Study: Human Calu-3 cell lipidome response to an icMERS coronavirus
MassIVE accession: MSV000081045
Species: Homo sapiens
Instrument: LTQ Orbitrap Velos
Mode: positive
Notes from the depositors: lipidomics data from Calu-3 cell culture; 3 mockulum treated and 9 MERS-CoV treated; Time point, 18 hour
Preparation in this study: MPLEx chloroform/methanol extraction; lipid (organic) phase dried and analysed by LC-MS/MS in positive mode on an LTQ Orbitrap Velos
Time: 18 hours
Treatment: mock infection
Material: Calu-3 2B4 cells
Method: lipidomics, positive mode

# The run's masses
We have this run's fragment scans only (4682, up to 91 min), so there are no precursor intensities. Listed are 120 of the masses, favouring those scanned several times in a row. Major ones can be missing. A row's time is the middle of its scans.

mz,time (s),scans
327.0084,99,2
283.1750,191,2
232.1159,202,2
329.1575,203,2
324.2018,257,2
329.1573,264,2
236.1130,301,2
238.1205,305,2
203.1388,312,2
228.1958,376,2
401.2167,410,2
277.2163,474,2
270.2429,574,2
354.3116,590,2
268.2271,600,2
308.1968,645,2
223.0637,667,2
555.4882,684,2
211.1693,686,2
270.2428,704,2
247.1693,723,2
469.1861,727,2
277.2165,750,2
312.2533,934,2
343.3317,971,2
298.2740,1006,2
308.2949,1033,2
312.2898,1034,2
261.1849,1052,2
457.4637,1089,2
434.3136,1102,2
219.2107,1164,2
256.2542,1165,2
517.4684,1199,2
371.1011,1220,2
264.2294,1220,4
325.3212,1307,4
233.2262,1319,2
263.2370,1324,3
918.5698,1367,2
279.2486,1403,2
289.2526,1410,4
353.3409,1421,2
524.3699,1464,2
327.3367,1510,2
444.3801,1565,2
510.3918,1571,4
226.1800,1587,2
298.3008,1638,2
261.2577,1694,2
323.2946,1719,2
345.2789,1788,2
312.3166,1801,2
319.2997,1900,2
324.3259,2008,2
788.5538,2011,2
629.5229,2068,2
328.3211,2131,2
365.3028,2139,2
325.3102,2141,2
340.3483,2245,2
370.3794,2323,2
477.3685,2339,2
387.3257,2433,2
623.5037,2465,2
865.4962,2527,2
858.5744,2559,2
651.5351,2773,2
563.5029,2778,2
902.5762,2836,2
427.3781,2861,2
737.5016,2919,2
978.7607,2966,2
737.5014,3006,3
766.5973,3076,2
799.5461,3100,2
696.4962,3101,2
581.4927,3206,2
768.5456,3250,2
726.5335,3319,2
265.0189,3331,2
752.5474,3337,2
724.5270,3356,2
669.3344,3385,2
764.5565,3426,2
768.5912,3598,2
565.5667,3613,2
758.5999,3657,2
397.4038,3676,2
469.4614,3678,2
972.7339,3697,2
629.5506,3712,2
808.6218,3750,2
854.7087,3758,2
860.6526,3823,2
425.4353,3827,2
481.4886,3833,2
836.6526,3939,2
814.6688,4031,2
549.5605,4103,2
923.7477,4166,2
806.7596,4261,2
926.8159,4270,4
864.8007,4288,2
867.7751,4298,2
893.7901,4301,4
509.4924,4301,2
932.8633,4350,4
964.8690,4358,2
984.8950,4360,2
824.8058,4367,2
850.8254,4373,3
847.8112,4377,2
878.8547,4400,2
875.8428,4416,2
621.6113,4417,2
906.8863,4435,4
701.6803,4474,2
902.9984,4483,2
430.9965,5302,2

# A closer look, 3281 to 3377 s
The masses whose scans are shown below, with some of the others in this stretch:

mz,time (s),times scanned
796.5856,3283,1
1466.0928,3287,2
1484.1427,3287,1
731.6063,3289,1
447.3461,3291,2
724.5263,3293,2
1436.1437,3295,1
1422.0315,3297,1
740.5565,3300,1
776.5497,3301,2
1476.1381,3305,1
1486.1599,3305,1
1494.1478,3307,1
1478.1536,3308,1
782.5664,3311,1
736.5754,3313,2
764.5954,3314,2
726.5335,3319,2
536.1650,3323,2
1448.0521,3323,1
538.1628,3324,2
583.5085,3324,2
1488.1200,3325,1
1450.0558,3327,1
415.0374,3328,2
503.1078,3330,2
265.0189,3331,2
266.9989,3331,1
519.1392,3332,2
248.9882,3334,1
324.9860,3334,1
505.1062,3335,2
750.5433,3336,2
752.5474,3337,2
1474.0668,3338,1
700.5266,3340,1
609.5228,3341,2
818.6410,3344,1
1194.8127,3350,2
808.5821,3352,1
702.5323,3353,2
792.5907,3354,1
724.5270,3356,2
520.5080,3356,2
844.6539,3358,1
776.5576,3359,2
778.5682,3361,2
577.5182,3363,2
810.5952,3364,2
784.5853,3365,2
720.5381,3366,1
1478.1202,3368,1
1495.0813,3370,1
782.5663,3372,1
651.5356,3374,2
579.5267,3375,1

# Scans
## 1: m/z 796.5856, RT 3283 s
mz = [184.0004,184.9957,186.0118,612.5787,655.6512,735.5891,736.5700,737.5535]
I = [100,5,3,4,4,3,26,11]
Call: Tentative composition C45H83NO8P+.
Peaks: 184.0004: C3H7NO6P+

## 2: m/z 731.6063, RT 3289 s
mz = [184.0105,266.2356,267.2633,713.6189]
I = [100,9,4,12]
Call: Ion formula C41H84N2O6P+; adduct and structure open. A better scan would help confirm this.

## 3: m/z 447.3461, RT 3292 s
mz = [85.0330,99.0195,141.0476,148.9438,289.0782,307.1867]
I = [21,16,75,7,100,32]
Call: Tentative composition C28H47O4+. A better scan would help confirm this. Much of the strong signal is not assigned to this ion.

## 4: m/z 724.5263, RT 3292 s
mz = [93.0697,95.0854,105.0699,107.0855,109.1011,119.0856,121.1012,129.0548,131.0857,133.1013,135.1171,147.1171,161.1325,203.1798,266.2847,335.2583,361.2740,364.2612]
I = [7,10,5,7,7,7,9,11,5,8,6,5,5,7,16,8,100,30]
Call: Ion formula C41H75NO7P+; adduct and structure open. Confidence 1.00. Likely class: Glycerophospholipids.
Peaks: 364.2612: C18H39NO4P+ | 361.2740: C23H37O3+ | 335.2583: C21H35O3+ | 266.2847: C18H36N+ | 203.1798: C15H23+ | 161.1325: C12H17+ | 147.1171: C11H15+ | 135.1171: C10H15+ | 133.1013: C10H13+ | 131.0857: C10H11+ | 129.0548: C6H9O3+ | 121.1012: C9H13+ | 119.0856: C9H11+ | 109.1011: C8H13+ | 107.0855: C8H11+ | 105.0699: C8H9+ | 95.0854: C7H11+ | 93.0697: C7H9+

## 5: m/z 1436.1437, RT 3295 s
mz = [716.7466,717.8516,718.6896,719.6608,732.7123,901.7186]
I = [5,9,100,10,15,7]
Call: Tentative composition C80H161N2O14P2+. Another ion of the same compound would help confirm this. Much of the strong signal is not assigned to this ion.

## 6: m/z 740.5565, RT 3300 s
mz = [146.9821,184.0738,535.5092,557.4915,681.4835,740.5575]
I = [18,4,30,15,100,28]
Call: Tentatively the lipid PC O-32:1 (C40H80NO7P, [M+Na]+). Confidence 0.55.
Peaks: 740.5575: precursor | 681.4835: C37H71NaO7P+ loss of C3H9N | 535.5092: C35H67O3+ | 146.9821: C2H5NaO4P+

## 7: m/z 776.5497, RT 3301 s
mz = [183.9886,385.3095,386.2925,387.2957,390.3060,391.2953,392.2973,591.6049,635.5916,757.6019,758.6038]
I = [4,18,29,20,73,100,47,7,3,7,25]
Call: Ion formula C45H77NO7P+; adduct and structure open. The selected precursor is its M+2 isotope peak.

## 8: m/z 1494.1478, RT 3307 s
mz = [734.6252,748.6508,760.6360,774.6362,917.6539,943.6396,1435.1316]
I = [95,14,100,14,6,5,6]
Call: Tentative composition C80H164N2NaO16P2+. Another ion of the same compound would help confirm this. Much of the strong signal is not assigned to this ion.

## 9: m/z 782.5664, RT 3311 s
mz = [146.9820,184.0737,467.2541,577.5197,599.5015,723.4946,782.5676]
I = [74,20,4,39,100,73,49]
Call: Lipid PC 34:1 (C42H82NO8P, [M+Na]+); chains and positions are not fixed. Confidence 0.97.
Peaks: 782.5676: precursor | 723.4946: C39H73NaO8P+ loss of C3H9N | 599.5015: C37H68NaO4+ | 146.9820: C2H5NaO4P+

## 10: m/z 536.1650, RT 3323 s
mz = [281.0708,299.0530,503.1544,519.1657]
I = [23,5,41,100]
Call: Reads as siloxane background ion. A better scan would help confirm this. Confidence 0.93.

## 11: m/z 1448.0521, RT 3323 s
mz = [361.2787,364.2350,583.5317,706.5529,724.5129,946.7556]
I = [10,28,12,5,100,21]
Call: Tentative composition C82H149N2O14P2+. Another ion of the same compound would help confirm this. Much of the strong signal is not assigned to this ion.

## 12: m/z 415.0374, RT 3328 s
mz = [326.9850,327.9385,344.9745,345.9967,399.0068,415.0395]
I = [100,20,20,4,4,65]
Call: Reads as inorganic or metal-containing ion. Confidence 0.80.

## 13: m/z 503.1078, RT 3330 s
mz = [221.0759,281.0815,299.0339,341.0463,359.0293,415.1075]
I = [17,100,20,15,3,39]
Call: Reads as siloxane background ion. A better scan would help confirm this. Confidence 0.93.

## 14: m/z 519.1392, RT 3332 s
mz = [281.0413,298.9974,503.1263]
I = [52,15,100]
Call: Reads as siloxane background ion. A better scan would help confirm this. Confidence 0.93.

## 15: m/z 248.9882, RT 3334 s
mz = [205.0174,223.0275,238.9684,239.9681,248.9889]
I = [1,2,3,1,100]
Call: Reads as inorganic or metal-containing ion. A better scan would help confirm this. Confidence 0.78.

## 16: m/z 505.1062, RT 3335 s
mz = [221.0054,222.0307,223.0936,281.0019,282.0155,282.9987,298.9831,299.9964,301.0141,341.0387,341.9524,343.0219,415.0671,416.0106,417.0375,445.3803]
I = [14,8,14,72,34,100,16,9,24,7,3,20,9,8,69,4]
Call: Reads as siloxane background ion. A better scan would help confirm this. Confidence 0.93.

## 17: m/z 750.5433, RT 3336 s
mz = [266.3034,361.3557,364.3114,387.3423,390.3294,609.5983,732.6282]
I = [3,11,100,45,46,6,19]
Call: Tentative composition C43H77NO7P+. Confidence 0.78. Likely class: Glycerophospholipids. A better scan would help confirm this.

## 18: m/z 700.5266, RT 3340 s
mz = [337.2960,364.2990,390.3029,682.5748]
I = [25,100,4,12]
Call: Ion formula C39H75NO7P+; adduct and structure open. Confidence 0.97. Likely class: Glycerophospholipids. A better scan would help confirm this.

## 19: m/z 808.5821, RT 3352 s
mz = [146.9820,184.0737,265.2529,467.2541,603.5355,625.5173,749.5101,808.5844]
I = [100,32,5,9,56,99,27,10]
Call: Tentatively the lipid PC 36:2 (C44H84NO8P, [M+Na]+). A better scan would help confirm this. Confidence 0.61.
Peaks: 808.5844: precursor | 749.5101: C41H75NaO8P+ loss of C3H9N | 467.2541: C23H41NaO6P+ | 265.2529: C18H33O+ | 146.9820: C2H5NaO4P+

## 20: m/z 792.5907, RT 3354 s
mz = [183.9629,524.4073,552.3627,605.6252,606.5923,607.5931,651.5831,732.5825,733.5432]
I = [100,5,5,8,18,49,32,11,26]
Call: Tentative composition C46H83NO7P+.

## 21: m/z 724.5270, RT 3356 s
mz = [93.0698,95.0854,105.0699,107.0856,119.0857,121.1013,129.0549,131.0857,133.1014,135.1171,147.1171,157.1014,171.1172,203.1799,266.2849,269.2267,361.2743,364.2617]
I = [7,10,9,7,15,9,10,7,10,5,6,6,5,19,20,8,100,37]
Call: Ion formula C41H75NO7P+; adduct and structure open. Confidence 1.00. Likely class: Glycerophospholipids.
Peaks: 364.2617: C18H39NO4P+ | 361.2743: C23H37O3+ | 269.2267: C20H29+ | 266.2849: C18H36N+ | 203.1799: C15H23+ | 171.1172: C13H15+ | 157.1014: C12H13+ | 147.1171: C11H15+ | 135.1171: C10H15+ | 133.1014: C10H13+ | 131.0857: C10H11+ | 129.0549: C6H9O3+ | 121.1013: C9H13+ | 119.0857: C9H11+ | 107.0856: C8H11+ | 105.0699: C8H9+ | 95.0854: C7H11+ | 93.0698: C7H9+

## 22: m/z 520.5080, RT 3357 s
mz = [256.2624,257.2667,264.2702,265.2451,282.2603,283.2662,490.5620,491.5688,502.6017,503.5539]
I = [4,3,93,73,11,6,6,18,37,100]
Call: Lipid: Cer 18:1;O2/16:0 (C34H67NO3, [M+H-H2O]+).

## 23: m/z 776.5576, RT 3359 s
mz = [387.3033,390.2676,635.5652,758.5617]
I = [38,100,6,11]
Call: Ion formula C45H79NO7P+; adduct and structure open. Confidence 0.96. Likely class: Glycerophospholipids. A better scan would help confirm this.
Peaks: 387.3033: C22H44O3P+

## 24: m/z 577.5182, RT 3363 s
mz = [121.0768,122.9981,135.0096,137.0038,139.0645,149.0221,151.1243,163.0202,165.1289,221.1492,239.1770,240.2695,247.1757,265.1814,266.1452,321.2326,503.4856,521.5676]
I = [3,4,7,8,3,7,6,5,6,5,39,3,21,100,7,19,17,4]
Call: Tentative composition C37H69O4+. A better scan would help confirm this.

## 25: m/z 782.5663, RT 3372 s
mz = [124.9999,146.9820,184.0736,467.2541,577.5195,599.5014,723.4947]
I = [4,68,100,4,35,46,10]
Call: Ion formula C42H82NNaO8P+; adduct and structure open. Confidence 0.97. Likely class: Glycerophospholipids.
Peaks: 723.4947: C39H73NaO8P+ loss of C3H9N | 599.5014: C37H68NaO4+ | 146.9820: C2H5NaO4P+

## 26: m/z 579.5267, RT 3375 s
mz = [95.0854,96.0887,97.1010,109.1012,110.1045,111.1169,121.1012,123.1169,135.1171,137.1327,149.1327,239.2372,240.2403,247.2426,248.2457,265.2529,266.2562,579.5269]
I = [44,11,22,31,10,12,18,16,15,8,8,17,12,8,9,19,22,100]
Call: By mass alone: 149.1327 C11H17+, 137.1327 C10H17+, 135.1171 C10H15+, 123.1169 C9H15+, 121.1012 C9H13+, 111.1169 C8H15+, 109.1012 C8H13+, 97.1010 C7H13+, 95.0854 C7H11+.

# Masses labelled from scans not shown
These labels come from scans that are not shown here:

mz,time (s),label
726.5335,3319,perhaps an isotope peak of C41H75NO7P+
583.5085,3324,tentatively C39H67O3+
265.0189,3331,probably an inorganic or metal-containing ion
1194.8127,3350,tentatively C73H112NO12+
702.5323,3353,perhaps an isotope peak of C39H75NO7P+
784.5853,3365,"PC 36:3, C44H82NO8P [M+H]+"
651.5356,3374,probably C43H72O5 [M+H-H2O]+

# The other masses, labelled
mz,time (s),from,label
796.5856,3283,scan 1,tentatively C45H83NO8P+
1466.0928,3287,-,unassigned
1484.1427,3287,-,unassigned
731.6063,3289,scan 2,probably C41H84N2O6P+
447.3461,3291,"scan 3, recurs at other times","tentatively C28H47O4+ (the spectrum may be mixed) (perhaps background, or a peak's tail)"
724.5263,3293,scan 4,C41H75NO7P+
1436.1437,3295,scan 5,tentatively C80H161N2O14P2+ (the spectrum may be mixed)
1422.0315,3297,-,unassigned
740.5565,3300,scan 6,"tentatively PC O-32:1, C40H80NO7P [M+Na]+"
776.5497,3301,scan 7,perhaps an isotope peak of C45H77NO7P+
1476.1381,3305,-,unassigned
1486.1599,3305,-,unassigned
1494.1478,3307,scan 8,tentatively C80H164N2NaO16P2+ (the spectrum may be mixed)
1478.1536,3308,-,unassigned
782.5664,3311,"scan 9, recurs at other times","PC 34:1, C42H82NO8P [M+Na]+ (perhaps background, or a peak's tail)"
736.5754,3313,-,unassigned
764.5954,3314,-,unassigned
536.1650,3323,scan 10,probably a siloxane background ion
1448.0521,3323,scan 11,tentatively C82H149N2O14P2+ (the spectrum may be mixed)
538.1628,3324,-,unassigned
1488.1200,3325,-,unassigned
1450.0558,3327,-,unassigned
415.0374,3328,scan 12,probably an inorganic or metal-containing ion
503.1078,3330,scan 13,probably a siloxane background ion
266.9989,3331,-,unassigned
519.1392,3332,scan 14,probably a siloxane background ion
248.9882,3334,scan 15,probably an inorganic or metal-containing ion
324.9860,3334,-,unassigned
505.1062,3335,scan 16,probably a siloxane background ion
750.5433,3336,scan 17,tentatively C43H77NO7P+
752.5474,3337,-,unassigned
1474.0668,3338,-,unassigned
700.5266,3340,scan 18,probably C39H75NO7P+
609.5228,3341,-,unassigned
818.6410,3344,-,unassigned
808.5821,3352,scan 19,"tentatively PC 36:2, C44H84NO8P [M+Na]+"
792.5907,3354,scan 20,tentatively C46H83NO7P+
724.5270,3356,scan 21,C41H75NO7P+
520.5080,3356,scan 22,"Cer 18:1;O2/16:0, C34H67NO3 [M+H-H2O]+"
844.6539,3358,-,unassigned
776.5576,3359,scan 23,probably C45H79NO7P+
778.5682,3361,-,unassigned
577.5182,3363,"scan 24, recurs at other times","tentatively C37H69O4+ (perhaps background, or a peak's tail)"
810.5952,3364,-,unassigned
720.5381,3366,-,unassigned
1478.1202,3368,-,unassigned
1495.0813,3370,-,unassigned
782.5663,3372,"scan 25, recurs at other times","C42H82NNaO8P+ (perhaps background, or a peak's tail)"
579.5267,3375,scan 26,unassigned